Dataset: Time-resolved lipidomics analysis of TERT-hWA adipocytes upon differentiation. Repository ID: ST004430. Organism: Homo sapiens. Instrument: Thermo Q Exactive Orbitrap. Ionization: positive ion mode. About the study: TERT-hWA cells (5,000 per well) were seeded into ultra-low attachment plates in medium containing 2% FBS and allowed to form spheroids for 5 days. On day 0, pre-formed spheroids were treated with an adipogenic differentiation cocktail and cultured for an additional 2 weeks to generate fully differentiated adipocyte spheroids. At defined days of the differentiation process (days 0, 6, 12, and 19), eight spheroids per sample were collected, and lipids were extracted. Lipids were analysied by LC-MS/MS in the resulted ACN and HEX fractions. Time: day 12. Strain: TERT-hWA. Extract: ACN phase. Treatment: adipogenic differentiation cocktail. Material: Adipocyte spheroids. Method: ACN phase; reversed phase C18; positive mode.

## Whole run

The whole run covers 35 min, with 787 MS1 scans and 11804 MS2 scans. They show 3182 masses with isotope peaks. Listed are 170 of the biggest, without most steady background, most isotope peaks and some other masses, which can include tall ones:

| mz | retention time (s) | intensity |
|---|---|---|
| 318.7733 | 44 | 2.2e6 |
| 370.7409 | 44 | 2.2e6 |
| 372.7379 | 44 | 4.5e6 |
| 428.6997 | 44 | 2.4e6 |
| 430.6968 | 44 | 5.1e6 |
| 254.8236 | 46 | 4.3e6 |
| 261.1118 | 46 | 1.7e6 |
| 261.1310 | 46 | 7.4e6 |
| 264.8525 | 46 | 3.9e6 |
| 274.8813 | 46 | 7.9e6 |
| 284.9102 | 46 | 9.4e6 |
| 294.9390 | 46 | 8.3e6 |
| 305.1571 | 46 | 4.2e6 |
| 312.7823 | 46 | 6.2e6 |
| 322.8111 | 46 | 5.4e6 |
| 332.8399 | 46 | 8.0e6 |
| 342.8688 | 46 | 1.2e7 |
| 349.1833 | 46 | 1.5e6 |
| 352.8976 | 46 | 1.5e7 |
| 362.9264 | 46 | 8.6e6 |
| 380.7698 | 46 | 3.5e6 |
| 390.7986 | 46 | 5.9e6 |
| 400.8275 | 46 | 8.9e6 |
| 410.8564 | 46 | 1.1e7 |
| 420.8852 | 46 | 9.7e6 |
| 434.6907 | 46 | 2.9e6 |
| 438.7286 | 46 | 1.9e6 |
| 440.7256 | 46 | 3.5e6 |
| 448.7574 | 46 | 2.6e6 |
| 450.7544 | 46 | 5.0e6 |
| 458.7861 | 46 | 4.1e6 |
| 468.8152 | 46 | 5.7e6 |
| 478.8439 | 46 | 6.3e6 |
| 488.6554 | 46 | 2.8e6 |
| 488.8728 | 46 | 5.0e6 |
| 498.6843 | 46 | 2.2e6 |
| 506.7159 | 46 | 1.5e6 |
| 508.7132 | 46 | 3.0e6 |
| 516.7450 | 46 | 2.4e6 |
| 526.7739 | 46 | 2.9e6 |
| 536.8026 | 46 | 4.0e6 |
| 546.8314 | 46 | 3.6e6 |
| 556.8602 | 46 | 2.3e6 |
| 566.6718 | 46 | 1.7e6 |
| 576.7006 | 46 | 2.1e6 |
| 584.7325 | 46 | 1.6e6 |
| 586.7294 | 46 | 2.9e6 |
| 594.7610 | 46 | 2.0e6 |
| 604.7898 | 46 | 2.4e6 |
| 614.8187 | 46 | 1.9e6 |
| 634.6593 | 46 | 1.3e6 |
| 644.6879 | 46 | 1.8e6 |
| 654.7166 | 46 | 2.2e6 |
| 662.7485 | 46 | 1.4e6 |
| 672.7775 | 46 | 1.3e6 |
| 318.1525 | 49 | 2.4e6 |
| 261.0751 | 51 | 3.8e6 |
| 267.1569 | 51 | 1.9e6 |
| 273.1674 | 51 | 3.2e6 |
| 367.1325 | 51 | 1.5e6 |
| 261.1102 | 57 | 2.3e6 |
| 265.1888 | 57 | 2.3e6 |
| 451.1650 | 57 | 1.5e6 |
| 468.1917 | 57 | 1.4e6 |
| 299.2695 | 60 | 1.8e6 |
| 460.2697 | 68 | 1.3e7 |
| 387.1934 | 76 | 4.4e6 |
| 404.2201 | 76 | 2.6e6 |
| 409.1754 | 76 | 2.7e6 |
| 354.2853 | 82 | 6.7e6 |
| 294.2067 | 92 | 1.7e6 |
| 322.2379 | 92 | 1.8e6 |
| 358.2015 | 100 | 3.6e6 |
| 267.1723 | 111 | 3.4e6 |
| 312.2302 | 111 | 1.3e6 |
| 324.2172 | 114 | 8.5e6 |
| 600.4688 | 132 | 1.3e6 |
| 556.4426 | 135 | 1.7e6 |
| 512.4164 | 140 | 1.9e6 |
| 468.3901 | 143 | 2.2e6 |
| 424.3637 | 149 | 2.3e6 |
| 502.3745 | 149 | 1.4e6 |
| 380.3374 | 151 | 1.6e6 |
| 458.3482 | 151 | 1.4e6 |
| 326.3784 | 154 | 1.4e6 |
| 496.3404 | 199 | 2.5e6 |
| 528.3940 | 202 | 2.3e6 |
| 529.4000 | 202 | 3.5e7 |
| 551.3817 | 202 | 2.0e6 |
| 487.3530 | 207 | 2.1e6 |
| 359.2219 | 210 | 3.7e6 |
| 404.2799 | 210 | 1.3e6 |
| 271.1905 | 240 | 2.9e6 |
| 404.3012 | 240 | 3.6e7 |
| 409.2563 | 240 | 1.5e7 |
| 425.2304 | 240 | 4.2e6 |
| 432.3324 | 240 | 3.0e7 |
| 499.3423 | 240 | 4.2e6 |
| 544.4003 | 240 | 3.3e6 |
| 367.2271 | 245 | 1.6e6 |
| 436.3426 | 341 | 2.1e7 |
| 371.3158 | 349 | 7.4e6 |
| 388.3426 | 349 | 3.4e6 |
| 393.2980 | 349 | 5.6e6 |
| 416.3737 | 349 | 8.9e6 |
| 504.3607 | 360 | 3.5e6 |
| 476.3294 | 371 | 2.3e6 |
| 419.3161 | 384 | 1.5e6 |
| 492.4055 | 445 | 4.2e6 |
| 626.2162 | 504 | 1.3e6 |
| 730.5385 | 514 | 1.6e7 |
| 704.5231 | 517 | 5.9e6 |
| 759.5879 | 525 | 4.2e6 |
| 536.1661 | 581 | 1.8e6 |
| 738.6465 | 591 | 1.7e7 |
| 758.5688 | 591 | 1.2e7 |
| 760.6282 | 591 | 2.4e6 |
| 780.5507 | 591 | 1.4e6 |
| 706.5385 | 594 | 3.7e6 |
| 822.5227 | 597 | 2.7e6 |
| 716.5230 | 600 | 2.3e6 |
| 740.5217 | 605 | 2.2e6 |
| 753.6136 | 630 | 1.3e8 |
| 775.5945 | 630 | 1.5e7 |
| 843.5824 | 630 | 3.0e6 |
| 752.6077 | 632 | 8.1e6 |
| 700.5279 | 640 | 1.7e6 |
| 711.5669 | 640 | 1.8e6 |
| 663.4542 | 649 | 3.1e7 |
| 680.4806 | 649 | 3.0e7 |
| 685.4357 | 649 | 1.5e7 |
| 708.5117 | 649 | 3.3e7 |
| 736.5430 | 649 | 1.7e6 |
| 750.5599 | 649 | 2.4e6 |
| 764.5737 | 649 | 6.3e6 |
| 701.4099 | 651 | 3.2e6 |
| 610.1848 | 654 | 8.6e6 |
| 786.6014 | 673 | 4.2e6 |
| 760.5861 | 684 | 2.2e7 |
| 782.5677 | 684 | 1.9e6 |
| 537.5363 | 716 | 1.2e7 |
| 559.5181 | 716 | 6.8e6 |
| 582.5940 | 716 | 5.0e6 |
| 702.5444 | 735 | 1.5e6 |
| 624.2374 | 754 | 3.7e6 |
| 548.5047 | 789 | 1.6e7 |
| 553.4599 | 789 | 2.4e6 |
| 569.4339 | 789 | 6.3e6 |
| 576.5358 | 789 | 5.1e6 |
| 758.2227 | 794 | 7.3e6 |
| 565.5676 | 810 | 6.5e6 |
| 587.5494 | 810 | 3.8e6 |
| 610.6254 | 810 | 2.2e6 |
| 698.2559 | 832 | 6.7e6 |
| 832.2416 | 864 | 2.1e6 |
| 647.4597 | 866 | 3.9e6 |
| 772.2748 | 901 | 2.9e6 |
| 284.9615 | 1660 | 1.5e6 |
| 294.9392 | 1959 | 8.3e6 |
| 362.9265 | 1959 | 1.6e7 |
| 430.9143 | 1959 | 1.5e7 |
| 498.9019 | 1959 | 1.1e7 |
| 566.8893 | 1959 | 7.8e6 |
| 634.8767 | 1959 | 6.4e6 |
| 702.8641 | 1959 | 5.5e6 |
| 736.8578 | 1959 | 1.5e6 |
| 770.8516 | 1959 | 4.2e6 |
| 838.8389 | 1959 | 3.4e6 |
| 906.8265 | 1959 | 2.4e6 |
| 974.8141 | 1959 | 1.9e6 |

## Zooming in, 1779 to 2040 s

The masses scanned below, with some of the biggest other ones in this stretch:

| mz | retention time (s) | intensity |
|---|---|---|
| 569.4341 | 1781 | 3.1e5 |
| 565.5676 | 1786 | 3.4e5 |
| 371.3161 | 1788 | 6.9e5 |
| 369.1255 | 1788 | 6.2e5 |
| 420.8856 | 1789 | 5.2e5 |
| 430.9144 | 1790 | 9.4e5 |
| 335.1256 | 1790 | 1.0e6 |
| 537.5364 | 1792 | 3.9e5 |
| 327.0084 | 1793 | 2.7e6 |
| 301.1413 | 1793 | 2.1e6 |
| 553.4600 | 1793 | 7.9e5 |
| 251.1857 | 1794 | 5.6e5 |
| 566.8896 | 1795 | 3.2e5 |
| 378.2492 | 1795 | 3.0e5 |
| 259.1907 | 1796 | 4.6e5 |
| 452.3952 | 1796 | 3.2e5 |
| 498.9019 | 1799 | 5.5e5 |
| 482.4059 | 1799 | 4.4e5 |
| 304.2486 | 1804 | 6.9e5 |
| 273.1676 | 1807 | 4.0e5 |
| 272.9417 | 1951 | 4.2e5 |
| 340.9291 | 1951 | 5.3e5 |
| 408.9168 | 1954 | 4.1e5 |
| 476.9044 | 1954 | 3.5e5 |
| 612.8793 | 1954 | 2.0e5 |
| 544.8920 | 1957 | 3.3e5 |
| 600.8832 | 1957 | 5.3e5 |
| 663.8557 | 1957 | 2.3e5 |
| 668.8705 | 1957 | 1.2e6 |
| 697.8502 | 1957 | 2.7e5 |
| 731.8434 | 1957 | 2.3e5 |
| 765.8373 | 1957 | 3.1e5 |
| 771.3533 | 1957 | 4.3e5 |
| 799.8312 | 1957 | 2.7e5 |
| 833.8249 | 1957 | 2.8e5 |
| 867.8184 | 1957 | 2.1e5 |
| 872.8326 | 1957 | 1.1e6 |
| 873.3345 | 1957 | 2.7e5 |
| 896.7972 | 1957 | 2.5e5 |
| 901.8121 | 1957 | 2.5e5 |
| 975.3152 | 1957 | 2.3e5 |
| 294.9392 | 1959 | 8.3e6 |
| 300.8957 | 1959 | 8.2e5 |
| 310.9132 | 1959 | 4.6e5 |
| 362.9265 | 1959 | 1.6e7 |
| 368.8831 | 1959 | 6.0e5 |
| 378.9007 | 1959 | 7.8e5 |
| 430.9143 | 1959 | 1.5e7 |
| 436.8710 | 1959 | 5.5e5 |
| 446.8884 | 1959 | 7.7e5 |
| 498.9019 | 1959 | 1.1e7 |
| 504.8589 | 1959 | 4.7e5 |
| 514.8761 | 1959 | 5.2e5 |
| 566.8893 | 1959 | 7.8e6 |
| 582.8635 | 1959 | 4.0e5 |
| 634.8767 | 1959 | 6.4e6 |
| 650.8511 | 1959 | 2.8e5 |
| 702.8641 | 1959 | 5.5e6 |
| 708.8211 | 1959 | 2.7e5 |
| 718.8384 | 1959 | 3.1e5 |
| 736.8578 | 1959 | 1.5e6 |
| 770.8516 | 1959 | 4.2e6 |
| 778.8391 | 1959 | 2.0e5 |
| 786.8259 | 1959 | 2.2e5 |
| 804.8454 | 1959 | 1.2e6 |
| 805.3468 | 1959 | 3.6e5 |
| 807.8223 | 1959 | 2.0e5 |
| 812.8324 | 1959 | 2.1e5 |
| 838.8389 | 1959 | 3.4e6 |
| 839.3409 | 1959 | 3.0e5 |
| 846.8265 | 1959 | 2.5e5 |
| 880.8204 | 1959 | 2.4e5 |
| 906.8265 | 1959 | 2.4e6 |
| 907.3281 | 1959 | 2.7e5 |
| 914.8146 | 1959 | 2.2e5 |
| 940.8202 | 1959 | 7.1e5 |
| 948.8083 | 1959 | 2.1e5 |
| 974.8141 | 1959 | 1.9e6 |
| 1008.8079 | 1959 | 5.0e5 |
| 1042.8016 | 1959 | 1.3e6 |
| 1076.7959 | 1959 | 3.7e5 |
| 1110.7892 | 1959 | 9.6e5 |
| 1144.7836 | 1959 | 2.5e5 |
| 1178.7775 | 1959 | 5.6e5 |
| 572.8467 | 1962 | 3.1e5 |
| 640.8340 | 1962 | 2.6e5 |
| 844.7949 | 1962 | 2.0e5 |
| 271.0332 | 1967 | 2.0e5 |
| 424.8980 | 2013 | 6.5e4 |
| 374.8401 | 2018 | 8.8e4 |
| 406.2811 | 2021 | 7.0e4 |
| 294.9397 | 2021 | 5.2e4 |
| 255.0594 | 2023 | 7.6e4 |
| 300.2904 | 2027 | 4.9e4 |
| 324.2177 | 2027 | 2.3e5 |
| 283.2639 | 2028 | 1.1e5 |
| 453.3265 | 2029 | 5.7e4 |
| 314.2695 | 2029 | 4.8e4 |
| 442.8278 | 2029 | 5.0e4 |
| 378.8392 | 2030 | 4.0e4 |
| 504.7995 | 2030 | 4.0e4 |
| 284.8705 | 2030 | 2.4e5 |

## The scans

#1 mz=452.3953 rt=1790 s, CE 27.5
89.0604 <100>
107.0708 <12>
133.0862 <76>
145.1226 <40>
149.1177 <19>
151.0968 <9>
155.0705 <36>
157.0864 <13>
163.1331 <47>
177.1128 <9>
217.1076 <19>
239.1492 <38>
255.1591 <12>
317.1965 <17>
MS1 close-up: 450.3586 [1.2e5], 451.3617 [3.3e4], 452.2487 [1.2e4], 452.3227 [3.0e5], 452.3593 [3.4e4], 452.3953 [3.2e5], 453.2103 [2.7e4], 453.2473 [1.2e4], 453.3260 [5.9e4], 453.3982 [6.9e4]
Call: Ion C24H54NO6+, likely [M+NH4]+ of C24H50O6; structure open. The spectrum may be mixed.
Ranked candidates for C24H50O6 [M+NH4]+:
  0.15 CCCCCCCCCCCCCCOCCOCCOCCOCCOCCO
  0.09 CCCCCCCCCCOCCOCCOCCOCCOCCOCCCC
  0.76 not listed
Peak formulas, by exact mass:
  107.0708 C4H11O3+
  145.1226 C8H17O2+
  149.1177 C7H17O3+
  151.0968 C6H15O4+
  155.0705 C8H11O3+
  157.0864 C8H13O3+
  163.1331 C8H19O3+
  239.1492 C10H23O6+

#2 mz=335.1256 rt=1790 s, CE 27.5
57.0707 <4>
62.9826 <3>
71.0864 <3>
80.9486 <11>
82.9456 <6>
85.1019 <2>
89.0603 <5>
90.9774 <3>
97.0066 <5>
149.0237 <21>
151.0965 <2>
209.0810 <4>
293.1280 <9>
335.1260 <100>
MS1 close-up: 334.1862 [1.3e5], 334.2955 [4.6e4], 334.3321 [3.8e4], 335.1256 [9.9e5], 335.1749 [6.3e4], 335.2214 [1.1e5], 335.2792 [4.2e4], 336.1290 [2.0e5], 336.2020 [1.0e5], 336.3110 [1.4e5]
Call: The ion is C19H20NaO4+. Another ion of the same compound would help confirm this.

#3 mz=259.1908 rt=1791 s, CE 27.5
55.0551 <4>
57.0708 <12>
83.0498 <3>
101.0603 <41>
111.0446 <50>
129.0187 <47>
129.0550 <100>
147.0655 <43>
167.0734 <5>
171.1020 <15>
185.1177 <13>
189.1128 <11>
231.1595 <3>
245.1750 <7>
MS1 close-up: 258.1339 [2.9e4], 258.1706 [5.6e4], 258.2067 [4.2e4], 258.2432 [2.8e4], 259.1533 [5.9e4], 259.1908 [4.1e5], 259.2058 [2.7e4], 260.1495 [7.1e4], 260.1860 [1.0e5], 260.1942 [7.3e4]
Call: Ion C14H27O4+, likely [M+H]+ of C14H26O4; structure open.
Peak formulas, by exact mass:
  55.0551 C4H7+
  57.0708 C4H9+
  101.0603 C5H9O2+
  111.0446 C6H7O2+
  129.0550 C6H9O3+
  147.0655 C6H11O4+
  171.1020 C9H15O3+ loss of C5H12O
  185.1177 C10H17O3+ loss of C4H10O
  189.1128 C9H17O4+ loss of C5H10
  245.1750 C13H25O4+ loss of CH2

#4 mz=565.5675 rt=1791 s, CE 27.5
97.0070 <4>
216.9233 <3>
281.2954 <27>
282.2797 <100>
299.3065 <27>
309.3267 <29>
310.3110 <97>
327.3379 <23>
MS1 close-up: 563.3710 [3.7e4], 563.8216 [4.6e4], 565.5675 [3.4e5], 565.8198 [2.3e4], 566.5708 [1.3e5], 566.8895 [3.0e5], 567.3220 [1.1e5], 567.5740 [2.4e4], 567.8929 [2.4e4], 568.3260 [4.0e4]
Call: [M+H]+ of C36H72N2O2; probably N-[2-(hexadecanoylamino)ethyl]octadecanamide, CCCCCCCCCCCCCCCCCC(=O)NCCNC(=O)CCCCCCCCCCCCCCC or a near isomer.
Peak formulas, by exact mass:
  281.2954 C18H37N2+
  282.2797 C18H36NO+
  299.3065 C18H39N2O+
  309.3267 C20H41N2+
  310.3110 C20H40NO+
  327.3379 C20H43N2O+

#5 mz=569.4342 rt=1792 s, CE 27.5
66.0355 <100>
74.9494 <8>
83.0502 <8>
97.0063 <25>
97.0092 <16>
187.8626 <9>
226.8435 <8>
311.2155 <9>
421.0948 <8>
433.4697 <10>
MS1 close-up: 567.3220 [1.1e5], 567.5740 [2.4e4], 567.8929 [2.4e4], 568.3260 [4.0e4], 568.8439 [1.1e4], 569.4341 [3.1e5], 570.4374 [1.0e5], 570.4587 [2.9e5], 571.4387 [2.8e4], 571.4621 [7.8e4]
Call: The ion is C35H62KO3+. Another ion of the same compound would help confirm this. Some main peaks are unassigned, so the spectrum may be mixed.

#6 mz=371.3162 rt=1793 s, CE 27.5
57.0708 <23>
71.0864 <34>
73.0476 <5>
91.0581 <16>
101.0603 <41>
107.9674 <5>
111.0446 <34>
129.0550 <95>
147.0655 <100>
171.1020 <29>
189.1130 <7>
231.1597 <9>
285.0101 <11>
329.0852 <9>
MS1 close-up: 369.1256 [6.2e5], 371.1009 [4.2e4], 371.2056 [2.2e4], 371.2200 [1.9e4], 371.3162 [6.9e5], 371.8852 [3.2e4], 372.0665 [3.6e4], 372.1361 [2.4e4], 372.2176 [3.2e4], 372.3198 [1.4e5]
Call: [M+H]+ of C22H42O4, probably Di(2-ethylhexyl) adipate, CCCCC(CC)COC(=O)CCCCC(=O)OCC(CC)CCCC.
Ranked candidates for C22H42O4 [M+H]+:
  0.85 Di(2-ethylhexyl) adipate, CCCCC(CC)COC(=O)CCCCC(=O)OCC(CC)CCCC
  0.15 not listed
Peak formulas, by exact mass:
  57.0708 C4H9+
  71.0864 C5H11+
  101.0603 C5H9O2+
  111.0446 C6H7O2+
  129.0550 C6H9O3+
  147.0655 C6H11O4+
  171.1020 C9H15O3+
  189.1130 C9H17O4+
  231.1597 C12H23O4+

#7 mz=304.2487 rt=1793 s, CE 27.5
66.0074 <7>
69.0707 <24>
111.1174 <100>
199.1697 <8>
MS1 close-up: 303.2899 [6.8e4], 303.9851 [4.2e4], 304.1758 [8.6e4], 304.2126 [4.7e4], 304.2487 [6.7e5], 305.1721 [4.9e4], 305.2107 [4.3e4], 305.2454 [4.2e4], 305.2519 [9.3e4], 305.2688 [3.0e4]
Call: [M+NH4]+ of C16H30O4, probably 2,2,4-Trimethyl-1,3-pentadienol diisobutyrate, CC(C)C(=O)OCC(C)(C)C(OC(=O)C(C)C)C(C)C. Likely class: Carboxylic acids and derivatives.
Ranked candidates for C16H30O4 [M+NH4]+:
  0.88 2,2,4-Trimethyl-1,3-pentadienol diisobutyrate, CC(C)C(=O)OCC(C)(C)C(OC(=O)C(C)C)C(C)C
  0.04 (3-butanoyloxy-2,2,4-trimethylpentyl) butanoate, CCCC(=O)OCC(C)(C)C(OC(=O)CCC)C(C)C
  0.08 not listed
Peak formulas, by exact mass:
  69.0707 C5H9+
  111.1174 C8H15+
  199.1697 C12H23O2+

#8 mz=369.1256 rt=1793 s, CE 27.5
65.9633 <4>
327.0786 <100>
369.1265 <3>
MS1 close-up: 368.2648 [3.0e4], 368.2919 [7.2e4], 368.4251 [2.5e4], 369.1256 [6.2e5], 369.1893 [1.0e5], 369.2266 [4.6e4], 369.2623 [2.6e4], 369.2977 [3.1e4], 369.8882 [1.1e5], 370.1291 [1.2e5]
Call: [M+H]+ of C21H21O4P; probably 2-Isopropylphenyl diphenyl phosphate, CC(C)c1ccccc1OP(=O)(Oc1ccccc1)Oc1ccccc1 or a near isomer.
Peak formulas, by exact mass:
  327.0786 C18H16O4P+ loss of C3H6
  369.1265 C21H22O4P+ (precursor)

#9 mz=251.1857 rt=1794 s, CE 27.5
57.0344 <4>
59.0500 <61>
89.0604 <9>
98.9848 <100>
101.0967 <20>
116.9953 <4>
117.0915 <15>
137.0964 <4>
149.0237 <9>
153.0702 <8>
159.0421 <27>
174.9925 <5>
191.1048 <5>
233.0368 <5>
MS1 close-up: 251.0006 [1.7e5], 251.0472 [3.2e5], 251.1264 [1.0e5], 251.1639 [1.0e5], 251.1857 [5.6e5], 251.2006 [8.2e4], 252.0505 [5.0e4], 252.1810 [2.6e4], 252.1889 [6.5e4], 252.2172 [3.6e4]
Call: Ion C12H27O5+, likely [M+H]+ of C12H26O5; structure open. The spectrum may be mixed.

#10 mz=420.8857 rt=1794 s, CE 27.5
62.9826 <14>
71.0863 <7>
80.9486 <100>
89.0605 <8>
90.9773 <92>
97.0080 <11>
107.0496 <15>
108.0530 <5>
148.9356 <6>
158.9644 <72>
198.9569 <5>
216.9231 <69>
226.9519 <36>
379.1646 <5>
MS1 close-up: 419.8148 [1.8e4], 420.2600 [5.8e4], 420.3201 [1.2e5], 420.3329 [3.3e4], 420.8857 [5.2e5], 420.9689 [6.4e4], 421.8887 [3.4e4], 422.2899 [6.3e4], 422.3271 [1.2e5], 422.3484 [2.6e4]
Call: Reads as inorganic or metal-containing ion.

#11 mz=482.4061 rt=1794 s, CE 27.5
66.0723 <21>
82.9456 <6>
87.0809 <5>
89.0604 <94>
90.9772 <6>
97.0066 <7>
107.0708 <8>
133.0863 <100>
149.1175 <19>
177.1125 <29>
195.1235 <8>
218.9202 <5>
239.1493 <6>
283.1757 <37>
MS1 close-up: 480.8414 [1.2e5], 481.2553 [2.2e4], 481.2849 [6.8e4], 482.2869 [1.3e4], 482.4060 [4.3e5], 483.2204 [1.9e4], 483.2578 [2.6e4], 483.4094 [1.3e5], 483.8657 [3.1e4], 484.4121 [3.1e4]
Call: Ion C25H56NO7+, likely [M+NH4]+ of C25H52O7; structure open. Likely class: Organooxygen compounds.
Ranked candidates for C25H52O7 [M+NH4]+:
  0.27 CCCCCCCCCCCCCOCCOCCOCCOCCOCCOCCO
  0.08 CCCCCCCCCCCC(C)OCCOCCOCCOCCOCCOCCO (in silico)
  0.65 not listed
Peak formulas, by exact mass:
  87.0809 C5H11O+
  107.0708 C4H11O3+
  149.1175 C7H17O3+
  195.1235 C8H19O5+
  239.1493 C10H23O6+
  283.1757 C12H27O7+

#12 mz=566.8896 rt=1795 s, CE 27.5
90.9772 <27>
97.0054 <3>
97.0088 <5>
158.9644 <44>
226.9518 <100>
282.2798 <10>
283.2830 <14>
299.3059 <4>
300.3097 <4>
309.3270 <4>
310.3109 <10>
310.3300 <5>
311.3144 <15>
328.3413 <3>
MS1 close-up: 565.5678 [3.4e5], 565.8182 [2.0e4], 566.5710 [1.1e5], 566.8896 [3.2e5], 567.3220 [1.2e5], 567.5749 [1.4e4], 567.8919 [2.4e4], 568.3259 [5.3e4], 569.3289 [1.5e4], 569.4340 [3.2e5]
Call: Reads as salt cluster ion.

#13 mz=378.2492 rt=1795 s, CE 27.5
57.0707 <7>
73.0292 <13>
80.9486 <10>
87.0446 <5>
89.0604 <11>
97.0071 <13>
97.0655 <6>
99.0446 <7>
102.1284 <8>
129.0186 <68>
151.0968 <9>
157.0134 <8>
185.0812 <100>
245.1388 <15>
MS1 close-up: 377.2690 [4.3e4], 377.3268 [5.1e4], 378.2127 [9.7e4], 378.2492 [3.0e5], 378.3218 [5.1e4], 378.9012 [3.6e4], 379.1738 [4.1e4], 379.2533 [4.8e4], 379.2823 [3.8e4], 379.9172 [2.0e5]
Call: [M+NH4]+ of C18H32O7, probably Tributyl citrate, CCCCOC(=O)CC(O)(CC(=O)OCCCC)C(=O)OCCCC.
Ranked candidates for C18H32O7 [M+NH4]+:
  0.78 Tributyl citrate, CCCCOC(=O)CC(O)(CC(=O)OCCCC)C(=O)OCCCC
  0.05 tris(2-methylpropyl) 2-hydroxypropane-1,2,3-tricarboxylate, CC(C)COC(=O)CC(O)(CC(=O)OCC(C)C)C(=O)OCC(C)C
  0.17 not listed
Peak formulas, by exact mass:
  57.0707 C4H9+
  73.0292 C3H5O2+
  87.0446 C4H7O2+
  89.0604 C4H9O2+
  97.0655 C6H9O+
  99.0446 C5H7O2+
  129.0186 C5H5O4+
  151.0968 C6H15O4+
  157.0134 C6H5O5+
  185.0812 C9H13O4+
  245.1388 C12H21O5+

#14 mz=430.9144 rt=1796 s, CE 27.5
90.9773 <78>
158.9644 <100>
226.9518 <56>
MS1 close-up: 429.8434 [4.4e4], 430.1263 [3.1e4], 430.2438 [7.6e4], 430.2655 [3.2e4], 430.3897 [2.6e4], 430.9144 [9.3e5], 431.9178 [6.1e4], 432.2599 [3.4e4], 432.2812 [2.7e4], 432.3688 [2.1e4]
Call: Reads as salt cluster ion.

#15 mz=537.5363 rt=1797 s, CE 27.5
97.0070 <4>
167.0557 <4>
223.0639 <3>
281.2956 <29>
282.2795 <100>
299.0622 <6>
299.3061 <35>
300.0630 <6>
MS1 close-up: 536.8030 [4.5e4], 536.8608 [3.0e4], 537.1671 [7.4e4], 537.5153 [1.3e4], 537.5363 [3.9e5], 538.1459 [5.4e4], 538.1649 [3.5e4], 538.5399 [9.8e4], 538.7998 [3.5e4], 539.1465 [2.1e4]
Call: [M+H]+ of C34H68N2O2; probably N-[2-(hexadecanoylamino)ethyl]hexadecanamide, CCCCCCCCCCCCCCCC(=O)NCCNC(=O)CCCCCCCCCCCCCCC or a near isomer.
Peak formulas, by exact mass:
  281.2956 C18H37N2+
  282.2795 C18H36NO+
  299.3061 C18H39N2O+

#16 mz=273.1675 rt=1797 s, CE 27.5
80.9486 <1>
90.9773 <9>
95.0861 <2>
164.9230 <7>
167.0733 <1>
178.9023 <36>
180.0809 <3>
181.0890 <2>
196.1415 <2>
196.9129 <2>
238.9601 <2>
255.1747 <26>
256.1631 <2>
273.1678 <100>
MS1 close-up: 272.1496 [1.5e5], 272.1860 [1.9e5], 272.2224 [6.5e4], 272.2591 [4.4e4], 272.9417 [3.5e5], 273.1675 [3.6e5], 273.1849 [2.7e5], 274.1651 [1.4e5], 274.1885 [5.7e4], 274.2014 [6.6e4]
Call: The ion is C12H26NaO5+. Another ion of the same compound would help confirm this. The spectrum may be mixed.

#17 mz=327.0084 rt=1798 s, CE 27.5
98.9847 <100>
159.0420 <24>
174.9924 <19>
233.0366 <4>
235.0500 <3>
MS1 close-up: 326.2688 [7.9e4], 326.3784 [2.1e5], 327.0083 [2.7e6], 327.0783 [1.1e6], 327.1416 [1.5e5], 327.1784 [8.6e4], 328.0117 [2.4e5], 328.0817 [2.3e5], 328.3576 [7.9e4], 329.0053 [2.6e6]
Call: Best ion formula, uncertain: C9H19Cl3O4P+.

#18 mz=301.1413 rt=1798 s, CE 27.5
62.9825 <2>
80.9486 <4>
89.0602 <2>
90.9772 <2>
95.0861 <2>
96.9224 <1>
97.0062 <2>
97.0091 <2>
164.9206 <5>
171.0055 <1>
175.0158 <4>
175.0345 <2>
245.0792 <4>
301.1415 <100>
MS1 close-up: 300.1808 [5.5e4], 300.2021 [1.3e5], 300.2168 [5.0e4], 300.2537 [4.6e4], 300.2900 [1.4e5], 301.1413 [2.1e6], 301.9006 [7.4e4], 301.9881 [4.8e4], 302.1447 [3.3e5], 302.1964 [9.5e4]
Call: Best ion formula, uncertain: C16H22NaO4+.

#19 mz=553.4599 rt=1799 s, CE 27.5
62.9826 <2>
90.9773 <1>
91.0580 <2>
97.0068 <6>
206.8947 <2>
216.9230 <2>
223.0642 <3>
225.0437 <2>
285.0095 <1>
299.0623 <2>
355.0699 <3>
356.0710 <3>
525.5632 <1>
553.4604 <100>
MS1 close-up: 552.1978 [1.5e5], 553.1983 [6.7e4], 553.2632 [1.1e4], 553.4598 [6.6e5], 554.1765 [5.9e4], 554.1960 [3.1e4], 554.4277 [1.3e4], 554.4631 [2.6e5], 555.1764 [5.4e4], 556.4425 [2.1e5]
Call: The ion is C35H62NaO3+. Another ion of the same compound would help confirm this.

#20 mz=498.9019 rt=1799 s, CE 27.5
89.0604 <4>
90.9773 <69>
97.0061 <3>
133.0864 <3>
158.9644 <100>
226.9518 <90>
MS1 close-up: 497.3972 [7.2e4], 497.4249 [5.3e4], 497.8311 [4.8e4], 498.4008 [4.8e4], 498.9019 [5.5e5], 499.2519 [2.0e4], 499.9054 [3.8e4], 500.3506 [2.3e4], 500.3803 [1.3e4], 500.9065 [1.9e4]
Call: Reads as salt cluster ion.

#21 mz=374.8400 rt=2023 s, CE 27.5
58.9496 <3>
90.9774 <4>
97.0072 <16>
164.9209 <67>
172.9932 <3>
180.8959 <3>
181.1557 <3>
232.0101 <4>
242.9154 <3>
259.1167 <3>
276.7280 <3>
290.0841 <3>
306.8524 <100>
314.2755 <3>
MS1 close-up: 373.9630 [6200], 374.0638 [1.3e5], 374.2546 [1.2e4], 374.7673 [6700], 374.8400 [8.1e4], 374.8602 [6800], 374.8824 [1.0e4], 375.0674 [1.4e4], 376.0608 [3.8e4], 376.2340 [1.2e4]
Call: Reads as inorganic or metal-containing ion.

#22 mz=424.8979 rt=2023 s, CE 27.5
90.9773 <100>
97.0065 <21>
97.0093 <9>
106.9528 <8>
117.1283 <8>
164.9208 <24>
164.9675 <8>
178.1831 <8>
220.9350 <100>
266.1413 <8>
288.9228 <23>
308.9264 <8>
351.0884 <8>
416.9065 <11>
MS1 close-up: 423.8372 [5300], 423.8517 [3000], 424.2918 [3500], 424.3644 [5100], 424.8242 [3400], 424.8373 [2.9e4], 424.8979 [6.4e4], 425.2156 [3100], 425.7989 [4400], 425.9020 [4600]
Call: Reads as inorganic or metal-containing ion. This scan alone may not settle the call.

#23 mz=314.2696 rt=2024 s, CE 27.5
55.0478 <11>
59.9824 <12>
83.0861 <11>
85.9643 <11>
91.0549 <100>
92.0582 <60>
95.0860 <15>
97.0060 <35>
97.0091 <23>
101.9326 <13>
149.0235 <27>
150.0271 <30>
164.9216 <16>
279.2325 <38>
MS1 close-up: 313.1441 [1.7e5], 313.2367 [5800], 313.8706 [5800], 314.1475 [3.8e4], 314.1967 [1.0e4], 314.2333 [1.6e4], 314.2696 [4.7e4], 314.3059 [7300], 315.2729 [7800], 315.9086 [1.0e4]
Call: A weak lead: FA 18:2;O, C18H32O3, [M+NH4]+. Some main peaks are unassigned, so the spectrum may be mixed. The spectrum may be mixed.

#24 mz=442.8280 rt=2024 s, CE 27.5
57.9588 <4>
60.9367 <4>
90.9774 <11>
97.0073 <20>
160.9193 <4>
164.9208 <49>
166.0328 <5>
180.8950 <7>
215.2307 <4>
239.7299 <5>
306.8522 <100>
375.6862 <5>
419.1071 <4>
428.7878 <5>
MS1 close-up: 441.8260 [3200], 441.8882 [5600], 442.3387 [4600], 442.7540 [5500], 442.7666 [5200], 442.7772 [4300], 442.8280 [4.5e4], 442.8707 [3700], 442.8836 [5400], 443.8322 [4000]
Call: Reads as inorganic or metal-containing ion.

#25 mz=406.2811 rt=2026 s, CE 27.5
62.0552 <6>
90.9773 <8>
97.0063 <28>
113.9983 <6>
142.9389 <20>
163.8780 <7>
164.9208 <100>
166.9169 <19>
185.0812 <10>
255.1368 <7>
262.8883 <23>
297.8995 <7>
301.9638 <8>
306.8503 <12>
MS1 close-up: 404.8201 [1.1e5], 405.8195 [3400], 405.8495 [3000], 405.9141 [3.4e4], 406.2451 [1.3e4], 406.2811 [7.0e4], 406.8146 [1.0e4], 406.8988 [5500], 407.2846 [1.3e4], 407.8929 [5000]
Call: Best ion formula, uncertain: C20H40NO7+. The call may need more than this one scan. Some main peaks are unassigned, so the spectrum may be mixed.

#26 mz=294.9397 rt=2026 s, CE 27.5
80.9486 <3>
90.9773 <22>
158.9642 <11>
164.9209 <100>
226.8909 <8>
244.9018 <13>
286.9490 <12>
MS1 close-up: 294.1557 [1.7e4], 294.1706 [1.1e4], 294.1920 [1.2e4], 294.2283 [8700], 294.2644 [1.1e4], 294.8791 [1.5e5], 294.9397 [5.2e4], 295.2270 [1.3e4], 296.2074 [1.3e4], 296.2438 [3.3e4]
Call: Reads as salt cluster ion. The spectrum may be mixed.

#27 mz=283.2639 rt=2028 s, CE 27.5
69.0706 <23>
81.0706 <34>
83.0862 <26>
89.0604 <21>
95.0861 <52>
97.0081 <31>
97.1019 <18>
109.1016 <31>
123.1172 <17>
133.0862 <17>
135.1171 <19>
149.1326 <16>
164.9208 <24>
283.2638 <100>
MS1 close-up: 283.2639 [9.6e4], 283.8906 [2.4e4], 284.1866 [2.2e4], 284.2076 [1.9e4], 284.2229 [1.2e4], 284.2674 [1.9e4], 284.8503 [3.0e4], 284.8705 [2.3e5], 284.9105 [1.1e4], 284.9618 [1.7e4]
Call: Ion C18H35O2+, likely [M+H]+ of C18H34O2; structure open.
Peak formulas, by exact mass:
  69.0706 C5H9+
  81.0706 C6H9+
  83.0862 C6H11+
  95.0861 C7H11+
  97.1019 C7H13+
  109.1016 C8H13+
  123.1172 C9H15+
  135.1171 C10H15+
  149.1326 C11H17+
  283.2638 C18H35O2+ (precursor)

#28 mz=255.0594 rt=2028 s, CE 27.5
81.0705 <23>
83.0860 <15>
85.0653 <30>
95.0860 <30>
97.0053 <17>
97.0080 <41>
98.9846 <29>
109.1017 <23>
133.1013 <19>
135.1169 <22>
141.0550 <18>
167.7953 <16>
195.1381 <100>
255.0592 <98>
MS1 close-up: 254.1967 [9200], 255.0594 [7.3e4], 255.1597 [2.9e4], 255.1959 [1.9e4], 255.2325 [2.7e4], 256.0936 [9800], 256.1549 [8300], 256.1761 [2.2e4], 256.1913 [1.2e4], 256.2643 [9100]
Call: No confident match or formula. The spectrum may be mixed.

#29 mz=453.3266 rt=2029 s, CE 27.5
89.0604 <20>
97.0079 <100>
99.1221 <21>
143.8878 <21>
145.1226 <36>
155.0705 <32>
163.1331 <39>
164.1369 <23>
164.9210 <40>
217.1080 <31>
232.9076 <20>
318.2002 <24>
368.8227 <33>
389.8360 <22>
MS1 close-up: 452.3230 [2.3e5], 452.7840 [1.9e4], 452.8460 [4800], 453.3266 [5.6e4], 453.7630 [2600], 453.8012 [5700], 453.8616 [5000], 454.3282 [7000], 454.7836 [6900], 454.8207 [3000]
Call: The ion is C22H46NO8+. The selected precursor is its M+1 isotope peak.

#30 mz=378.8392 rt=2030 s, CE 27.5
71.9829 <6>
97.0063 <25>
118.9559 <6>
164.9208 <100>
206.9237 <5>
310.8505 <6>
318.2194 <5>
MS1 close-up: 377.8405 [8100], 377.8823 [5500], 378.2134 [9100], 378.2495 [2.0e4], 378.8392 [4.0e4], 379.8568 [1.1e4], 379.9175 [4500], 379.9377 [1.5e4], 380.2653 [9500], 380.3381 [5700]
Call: Reads as inorganic or metal-containing ion. This scan alone may not settle the call.

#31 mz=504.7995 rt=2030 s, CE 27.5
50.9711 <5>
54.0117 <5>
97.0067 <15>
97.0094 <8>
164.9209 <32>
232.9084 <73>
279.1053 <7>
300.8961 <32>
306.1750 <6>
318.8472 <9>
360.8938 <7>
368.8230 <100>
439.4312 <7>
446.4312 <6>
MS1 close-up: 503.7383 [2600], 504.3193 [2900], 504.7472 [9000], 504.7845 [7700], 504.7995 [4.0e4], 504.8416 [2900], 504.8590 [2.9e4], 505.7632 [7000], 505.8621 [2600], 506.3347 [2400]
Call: Reads as inorganic or metal-containing ion. The spectrum may be mixed.

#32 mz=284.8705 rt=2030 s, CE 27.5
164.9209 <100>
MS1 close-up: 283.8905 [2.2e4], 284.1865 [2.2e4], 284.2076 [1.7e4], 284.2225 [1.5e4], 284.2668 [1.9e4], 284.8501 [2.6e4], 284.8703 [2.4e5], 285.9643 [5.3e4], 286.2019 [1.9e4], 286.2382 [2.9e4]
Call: Reads as inorganic or metal-containing ion.

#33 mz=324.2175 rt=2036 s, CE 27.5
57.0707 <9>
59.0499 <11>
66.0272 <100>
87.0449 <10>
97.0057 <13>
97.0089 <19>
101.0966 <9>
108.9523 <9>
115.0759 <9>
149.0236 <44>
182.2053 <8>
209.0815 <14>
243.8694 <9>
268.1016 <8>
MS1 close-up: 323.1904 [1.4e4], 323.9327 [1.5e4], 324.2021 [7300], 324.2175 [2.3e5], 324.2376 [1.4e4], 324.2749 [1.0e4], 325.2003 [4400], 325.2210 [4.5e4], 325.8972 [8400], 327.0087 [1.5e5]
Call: The ion is C18H30NO4+. This scan alone may not settle the call. Some main peaks are unassigned, so the spectrum may be mixed.

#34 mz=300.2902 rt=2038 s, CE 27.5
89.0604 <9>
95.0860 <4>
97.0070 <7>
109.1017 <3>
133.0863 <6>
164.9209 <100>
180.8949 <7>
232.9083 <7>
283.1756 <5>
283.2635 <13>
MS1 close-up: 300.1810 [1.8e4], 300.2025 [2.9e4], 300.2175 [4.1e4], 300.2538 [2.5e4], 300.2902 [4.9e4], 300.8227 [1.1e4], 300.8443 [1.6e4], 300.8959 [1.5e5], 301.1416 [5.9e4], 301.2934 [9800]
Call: Best ion formula, uncertain: C18H38NO2+. Some main peaks are unassigned, so the spectrum may be mixed. The spectrum may be mixed.

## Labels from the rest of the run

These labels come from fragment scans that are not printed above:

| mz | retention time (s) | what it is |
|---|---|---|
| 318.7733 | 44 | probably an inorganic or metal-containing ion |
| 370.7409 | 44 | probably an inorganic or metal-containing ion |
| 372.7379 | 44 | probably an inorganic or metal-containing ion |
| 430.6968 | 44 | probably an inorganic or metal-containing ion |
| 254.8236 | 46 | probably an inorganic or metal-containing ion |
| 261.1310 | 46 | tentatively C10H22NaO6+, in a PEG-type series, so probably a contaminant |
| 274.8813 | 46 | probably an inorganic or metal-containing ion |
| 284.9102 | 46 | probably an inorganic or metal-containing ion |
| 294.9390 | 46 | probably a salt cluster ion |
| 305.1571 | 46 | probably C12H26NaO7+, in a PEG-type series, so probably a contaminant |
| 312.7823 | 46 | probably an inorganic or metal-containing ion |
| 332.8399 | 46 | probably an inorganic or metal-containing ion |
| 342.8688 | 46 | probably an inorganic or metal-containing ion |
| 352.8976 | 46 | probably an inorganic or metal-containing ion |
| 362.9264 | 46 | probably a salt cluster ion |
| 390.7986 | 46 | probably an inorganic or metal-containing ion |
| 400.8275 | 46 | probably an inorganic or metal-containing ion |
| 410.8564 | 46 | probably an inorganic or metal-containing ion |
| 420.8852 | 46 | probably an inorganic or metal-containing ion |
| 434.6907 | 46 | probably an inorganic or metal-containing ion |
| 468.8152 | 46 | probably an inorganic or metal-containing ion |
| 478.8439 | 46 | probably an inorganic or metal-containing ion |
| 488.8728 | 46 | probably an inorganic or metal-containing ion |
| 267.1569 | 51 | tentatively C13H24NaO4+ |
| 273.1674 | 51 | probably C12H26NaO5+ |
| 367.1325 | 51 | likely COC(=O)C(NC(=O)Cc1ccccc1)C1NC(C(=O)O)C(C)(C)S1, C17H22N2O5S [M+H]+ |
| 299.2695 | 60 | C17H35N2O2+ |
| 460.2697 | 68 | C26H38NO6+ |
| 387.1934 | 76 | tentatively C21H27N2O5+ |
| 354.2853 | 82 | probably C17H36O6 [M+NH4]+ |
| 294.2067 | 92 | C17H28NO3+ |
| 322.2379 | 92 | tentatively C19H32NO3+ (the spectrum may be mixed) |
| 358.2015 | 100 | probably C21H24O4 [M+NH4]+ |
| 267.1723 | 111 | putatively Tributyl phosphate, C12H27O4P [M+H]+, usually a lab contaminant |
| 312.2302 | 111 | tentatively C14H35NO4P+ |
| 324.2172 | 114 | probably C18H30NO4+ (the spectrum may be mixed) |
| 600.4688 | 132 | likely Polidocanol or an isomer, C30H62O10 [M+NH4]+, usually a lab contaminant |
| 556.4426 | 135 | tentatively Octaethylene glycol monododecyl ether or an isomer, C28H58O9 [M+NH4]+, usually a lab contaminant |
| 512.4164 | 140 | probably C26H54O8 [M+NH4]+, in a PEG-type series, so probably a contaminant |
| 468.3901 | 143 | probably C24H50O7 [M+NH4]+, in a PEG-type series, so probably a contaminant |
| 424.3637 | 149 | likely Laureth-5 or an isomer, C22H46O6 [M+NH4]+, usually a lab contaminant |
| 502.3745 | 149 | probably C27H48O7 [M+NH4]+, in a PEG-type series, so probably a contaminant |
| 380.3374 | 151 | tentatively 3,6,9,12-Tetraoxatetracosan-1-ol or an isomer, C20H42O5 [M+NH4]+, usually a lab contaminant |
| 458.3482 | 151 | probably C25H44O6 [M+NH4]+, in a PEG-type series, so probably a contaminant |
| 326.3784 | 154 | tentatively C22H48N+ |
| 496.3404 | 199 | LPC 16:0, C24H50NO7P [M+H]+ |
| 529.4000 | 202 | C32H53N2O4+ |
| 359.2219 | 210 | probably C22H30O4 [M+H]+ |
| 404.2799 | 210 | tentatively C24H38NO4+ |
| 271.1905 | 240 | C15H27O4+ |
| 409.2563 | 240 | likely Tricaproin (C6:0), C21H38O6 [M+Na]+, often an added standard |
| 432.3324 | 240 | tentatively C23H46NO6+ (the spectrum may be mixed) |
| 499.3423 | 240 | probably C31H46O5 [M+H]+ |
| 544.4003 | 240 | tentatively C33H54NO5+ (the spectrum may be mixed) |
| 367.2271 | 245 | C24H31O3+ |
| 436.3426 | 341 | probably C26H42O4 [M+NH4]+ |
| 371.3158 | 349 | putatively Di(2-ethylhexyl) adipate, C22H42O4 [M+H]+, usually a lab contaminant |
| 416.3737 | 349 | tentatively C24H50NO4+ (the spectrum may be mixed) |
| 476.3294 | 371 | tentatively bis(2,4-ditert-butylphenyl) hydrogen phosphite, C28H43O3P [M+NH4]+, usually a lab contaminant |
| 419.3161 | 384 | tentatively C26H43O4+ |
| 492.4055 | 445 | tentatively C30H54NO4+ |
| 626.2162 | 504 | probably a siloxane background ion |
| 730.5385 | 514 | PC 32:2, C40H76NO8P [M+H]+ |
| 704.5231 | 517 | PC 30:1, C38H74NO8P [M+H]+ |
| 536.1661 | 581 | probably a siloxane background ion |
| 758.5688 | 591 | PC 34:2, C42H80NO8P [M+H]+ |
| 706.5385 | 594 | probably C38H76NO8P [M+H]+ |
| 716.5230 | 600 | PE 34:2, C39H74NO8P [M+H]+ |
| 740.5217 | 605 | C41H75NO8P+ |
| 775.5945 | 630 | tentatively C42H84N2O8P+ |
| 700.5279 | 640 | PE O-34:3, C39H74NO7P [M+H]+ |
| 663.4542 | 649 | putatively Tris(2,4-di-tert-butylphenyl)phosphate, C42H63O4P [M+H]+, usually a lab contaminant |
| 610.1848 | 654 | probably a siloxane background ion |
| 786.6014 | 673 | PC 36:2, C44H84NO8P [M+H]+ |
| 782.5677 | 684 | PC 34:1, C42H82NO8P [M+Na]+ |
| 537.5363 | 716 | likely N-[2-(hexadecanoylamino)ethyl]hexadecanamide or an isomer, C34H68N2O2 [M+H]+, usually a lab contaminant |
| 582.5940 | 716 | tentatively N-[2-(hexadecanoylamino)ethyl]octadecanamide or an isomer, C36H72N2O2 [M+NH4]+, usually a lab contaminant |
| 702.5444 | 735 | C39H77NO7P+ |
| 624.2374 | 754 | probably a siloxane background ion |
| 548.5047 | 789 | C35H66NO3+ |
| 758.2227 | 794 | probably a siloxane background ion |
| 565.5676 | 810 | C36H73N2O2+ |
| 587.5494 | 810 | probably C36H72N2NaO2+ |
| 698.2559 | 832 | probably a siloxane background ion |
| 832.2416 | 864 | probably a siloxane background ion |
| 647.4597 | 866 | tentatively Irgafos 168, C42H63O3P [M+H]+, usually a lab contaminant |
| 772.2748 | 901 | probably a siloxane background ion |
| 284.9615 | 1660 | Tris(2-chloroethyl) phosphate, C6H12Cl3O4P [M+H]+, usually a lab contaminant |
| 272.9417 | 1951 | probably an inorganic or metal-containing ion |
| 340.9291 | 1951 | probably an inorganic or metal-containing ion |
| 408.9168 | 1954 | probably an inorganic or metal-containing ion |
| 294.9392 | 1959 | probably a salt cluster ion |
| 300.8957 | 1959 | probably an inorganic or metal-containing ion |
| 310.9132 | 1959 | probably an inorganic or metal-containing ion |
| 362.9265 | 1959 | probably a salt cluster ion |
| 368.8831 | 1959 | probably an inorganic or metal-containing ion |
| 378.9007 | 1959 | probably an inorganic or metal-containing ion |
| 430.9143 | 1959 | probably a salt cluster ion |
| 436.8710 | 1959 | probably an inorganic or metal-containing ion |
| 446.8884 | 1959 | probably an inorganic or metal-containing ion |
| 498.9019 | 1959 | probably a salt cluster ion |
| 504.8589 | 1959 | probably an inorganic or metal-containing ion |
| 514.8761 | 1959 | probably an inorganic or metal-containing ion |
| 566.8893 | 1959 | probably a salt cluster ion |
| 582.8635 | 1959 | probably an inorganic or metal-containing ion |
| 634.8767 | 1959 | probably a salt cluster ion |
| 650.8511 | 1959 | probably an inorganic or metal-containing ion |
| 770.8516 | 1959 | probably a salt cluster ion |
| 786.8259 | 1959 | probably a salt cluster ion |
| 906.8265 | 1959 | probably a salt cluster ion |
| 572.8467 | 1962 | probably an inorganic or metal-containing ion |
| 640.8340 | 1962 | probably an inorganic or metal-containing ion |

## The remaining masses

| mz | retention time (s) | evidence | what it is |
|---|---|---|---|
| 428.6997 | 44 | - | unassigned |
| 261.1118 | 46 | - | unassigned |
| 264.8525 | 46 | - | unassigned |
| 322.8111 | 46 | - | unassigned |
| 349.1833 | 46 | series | likely a PEG-type polymer or detergent, in a series 44.026 Da apart in neutral mass |
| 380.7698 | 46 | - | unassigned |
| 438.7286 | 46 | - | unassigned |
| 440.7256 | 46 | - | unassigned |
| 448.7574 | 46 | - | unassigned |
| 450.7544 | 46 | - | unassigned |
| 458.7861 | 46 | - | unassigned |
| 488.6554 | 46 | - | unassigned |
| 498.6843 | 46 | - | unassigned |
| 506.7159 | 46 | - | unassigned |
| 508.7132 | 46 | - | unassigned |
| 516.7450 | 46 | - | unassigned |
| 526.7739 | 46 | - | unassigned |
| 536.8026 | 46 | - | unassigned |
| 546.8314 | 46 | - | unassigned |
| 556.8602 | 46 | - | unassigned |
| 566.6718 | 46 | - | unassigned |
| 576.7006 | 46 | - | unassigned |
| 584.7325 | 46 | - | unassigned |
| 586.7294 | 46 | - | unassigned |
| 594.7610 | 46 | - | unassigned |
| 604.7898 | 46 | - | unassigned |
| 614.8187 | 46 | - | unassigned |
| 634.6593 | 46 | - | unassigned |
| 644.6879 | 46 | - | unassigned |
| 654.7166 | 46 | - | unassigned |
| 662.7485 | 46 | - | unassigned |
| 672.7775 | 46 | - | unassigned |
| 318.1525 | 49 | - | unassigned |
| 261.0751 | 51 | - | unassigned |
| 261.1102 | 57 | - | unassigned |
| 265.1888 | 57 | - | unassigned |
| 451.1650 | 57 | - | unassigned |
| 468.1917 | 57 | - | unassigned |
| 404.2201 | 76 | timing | probably [M+NH4]+ of the molecule that gives 387.1934 (tentatively C21H26N2O5) |
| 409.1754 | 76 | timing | probably [M+Na]+ of the molecule that gives 387.1934 (tentatively C21H26N2O5) |
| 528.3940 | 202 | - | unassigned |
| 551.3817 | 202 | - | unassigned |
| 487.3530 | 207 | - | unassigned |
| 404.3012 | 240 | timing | probably [M+NH4]+ of the molecule that gives 409.2563 (likely Tricaproin (C6:0)), often an added standard |
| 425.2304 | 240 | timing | probably [M+K]+ of the molecule that gives 409.2563 (likely Tricaproin (C6:0)), often an added standard |
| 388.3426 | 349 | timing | probably [M+NH4]+ of the molecule that gives 371.3158 (putatively Di(2-ethylhexyl) adipate), usually a lab contaminant |
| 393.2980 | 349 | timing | probably [M+Na]+ of the molecule that gives 371.3158 (putatively Di(2-ethylhexyl) adipate), usually a lab contaminant |
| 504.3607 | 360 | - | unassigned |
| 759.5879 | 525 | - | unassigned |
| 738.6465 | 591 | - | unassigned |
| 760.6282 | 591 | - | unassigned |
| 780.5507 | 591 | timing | probably [M+Na]+ of the molecule that gives 758.5688 (PC 34:2) |
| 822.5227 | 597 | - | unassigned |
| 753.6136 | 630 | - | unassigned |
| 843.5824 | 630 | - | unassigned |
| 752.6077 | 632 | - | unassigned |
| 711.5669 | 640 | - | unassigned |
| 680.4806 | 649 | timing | probably [M+NH4]+ of the molecule that gives 663.4542 (putatively Tris(2,4-di-tert-butylphenyl)phosphate), usually a lab contaminant |
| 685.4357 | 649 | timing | probably [M+Na]+ of the molecule that gives 663.4542 (putatively Tris(2,4-di-tert-butylphenyl)phosphate), usually a lab contaminant |
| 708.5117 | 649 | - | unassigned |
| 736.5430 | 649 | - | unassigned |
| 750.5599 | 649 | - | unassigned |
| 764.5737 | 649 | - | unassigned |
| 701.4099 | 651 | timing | probably [M+K]+ of the molecule that gives 663.4542 (putatively Tris(2,4-di-tert-butylphenyl)phosphate), usually a lab contaminant |
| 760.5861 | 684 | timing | probably [M+H]+ of the molecule that gives 782.5677 (PC 34:1) |
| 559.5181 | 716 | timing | probably [M+Na]+ of the molecule that gives 537.5363 (likely N-[2-(hexadecanoylamino)ethyl]hexadecanamide or an isomer), usually a lab contaminant |
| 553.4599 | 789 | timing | probably [M+Na]+ of the molecule that gives 548.5047 (C35H62O3) |
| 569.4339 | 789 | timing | probably [M+K]+ of the molecule that gives 548.5047 (C35H62O3) |
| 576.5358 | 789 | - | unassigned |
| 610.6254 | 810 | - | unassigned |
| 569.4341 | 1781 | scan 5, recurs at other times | probably C35H62KO3+ (the spectrum may be mixed) (perhaps background, or a peak's tail) |
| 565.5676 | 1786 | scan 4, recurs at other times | likely N-[2-(hexadecanoylamino)ethyl]octadecanamide or an isomer, C36H72N2O2 [M+H]+, usually a lab contaminant (perhaps background, or a peak's tail) |
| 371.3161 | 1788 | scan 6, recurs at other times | likely Di(2-ethylhexyl) adipate, C22H42O4 [M+H]+, usually a lab contaminant (perhaps background, or a peak's tail) |
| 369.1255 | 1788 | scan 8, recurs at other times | likely 2-Isopropylphenyl diphenyl phosphate or an isomer, C21H21O4P [M+H]+, usually a lab contaminant (perhaps background, or a peak's tail) |
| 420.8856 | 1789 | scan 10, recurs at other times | probably an inorganic or metal-containing ion (perhaps background, or a peak's tail) |
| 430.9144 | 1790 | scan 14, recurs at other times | probably a salt cluster ion (perhaps background, or a peak's tail) |
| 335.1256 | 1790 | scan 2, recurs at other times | probably C19H20NaO4+ (perhaps background, or a peak's tail) |
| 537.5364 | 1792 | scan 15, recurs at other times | likely N-[2-(hexadecanoylamino)ethyl]hexadecanamide or an isomer, C34H68N2O2 [M+H]+, usually a lab contaminant (perhaps background, or a peak's tail) |
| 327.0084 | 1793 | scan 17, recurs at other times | tentatively C9H19Cl3O4P+ (perhaps background, or a peak's tail) |
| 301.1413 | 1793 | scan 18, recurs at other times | tentatively C16H22NaO4+ (perhaps background, or a peak's tail) |
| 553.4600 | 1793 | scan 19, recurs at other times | probably C35H62NaO3+ (perhaps background, or a peak's tail) |
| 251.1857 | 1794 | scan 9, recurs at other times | probably C12H26O5 [M+H]+ (the spectrum may be mixed) (perhaps background, or a peak's tail) |
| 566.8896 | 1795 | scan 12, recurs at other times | probably a salt cluster ion (perhaps background, or a peak's tail) |
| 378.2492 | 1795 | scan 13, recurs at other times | likely Tributyl citrate, C18H32O7 [M+NH4]+, usually a lab contaminant (perhaps background, or a peak's tail) |
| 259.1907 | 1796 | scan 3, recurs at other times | probably C14H26O4 [M+H]+ (perhaps background, or a peak's tail) |
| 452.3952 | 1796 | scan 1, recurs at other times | probably C24H50O6 [M+NH4]+ (the spectrum may be mixed) (perhaps background, or a peak's tail) |
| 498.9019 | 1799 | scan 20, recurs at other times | probably a salt cluster ion (perhaps background, or a peak's tail) |
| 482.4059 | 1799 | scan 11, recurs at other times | probably C25H52O7 [M+NH4]+ (perhaps background, or a peak's tail) |
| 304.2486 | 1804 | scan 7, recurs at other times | likely 2,2,4-Trimethyl-1,3-pentadienol diisobutyrate, C16H30O4 [M+NH4]+, usually a lab contaminant (perhaps background, or a peak's tail) |
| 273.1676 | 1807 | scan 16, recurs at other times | probably C12H26NaO5+ (the spectrum may be mixed) (perhaps background, or a peak's tail) |
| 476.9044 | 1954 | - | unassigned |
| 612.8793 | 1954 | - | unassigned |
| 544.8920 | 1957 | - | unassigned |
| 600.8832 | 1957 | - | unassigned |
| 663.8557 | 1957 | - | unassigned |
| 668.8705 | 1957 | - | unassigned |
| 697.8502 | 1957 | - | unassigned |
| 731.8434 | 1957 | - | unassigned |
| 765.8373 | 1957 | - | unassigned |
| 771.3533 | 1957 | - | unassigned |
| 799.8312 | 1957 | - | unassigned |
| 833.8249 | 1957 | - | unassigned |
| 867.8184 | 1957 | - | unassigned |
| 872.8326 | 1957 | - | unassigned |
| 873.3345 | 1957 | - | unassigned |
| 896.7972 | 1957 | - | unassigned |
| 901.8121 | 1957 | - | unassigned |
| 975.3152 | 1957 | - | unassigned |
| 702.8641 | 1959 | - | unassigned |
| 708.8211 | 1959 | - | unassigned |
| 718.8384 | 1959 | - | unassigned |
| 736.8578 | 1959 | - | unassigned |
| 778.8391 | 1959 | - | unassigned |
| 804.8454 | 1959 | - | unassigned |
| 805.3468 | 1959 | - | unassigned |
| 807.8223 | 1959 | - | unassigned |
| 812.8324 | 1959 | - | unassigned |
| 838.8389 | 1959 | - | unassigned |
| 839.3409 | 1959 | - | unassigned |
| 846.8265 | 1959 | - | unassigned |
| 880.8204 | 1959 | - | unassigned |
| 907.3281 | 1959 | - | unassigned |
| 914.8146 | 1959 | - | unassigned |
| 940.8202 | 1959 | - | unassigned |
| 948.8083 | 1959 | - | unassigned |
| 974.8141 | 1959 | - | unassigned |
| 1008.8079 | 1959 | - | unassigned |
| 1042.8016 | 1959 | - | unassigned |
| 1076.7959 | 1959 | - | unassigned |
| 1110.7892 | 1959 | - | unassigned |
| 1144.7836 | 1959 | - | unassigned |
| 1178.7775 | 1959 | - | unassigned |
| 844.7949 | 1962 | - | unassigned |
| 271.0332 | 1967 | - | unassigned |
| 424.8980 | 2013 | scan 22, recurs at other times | probably an inorganic or metal-containing ion (perhaps background, or a peak's tail) |
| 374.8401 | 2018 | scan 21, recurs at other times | probably an inorganic or metal-containing ion (perhaps background, or a peak's tail) |
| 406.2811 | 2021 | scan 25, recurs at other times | tentatively C20H40NO7+ (the spectrum may be mixed) (perhaps background, or a peak's tail) |
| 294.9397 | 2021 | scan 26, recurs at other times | probably a salt cluster ion (perhaps background, or a peak's tail) |
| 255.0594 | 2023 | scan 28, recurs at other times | unassigned (perhaps background, or a peak's tail) |
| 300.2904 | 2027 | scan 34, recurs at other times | tentatively C18H38NO2+ (the spectrum may be mixed) (perhaps background, or a peak's tail) |
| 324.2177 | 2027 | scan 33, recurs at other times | probably C18H30NO4+ (the spectrum may be mixed) (perhaps background, or a peak's tail) |
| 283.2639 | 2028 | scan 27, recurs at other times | probably C18H34O2 [M+H]+ (perhaps background, or a peak's tail) |
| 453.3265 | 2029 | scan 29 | perhaps an isotope peak of C22H46NO8+ |
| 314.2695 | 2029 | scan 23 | tentatively FA 18:2;O, C18H32O3 [M+NH4]+ (the spectrum may be mixed) |
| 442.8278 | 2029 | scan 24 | probably an inorganic or metal-containing ion |
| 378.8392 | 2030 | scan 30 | probably an inorganic or metal-containing ion |
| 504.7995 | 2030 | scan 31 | probably an inorganic or metal-containing ion |
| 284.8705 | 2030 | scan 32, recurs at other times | probably an inorganic or metal-containing ion (perhaps background, or a peak's tail) |

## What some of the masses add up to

- At 76 s, 3 masses probably come from one molecule, C21H26N2O5: 387.1934 [M+H]+, 409.1754 [M+Na]+ and 404.2201 [M+NH4]+.
- At 240 s, 3 masses probably come from one molecule, likely Tricaproin (C6:0) (C21H38O6), often an added standard: 409.2563 [M+Na]+, 404.3012 [M+NH4]+ and 425.2304 [M+K]+.
- At 349 s, 3 masses probably come from one molecule, putatively Di(2-ethylhexyl) adipate (C22H42O4), usually a lab contaminant: 371.3158 [M+H]+, 393.2980 [M+Na]+ and 388.3426 [M+NH4]+.
- At 591 s, 2 masses probably come from one molecule, PC 34:2 (C42H80NO8P): 758.5688 [M+H]+ and 780.5507 [M+Na]+.
- At 649 s, 4 masses probably come from one molecule, putatively Tris(2,4-di-tert-butylphenyl)phosphate (C42H63O4P), usually a lab contaminant: 663.4542 [M+H]+, 685.4357 [M+Na]+, 680.4806 [M+NH4]+ and 701.4099 [M+K]+.
- At 684 s, 2 masses probably come from one molecule, PC 34:1 (C42H82NO8P): 782.5677 [M+Na]+ and 760.5861 [M+H]+.
- At 716 s, 2 masses probably come from one molecule, likely N-[2-(hexadecanoylamino)ethyl]hexadecanamide or an isomer (C34H68N2O2), usually a lab contaminant: 537.5363 [M+H]+ and 559.5181 [M+Na]+.
- At 789 s, 3 masses probably come from one molecule, C35H62O3: 548.5047 [M+NH4]+, 553.4599 [M+Na]+ and 569.4339 [M+K]+.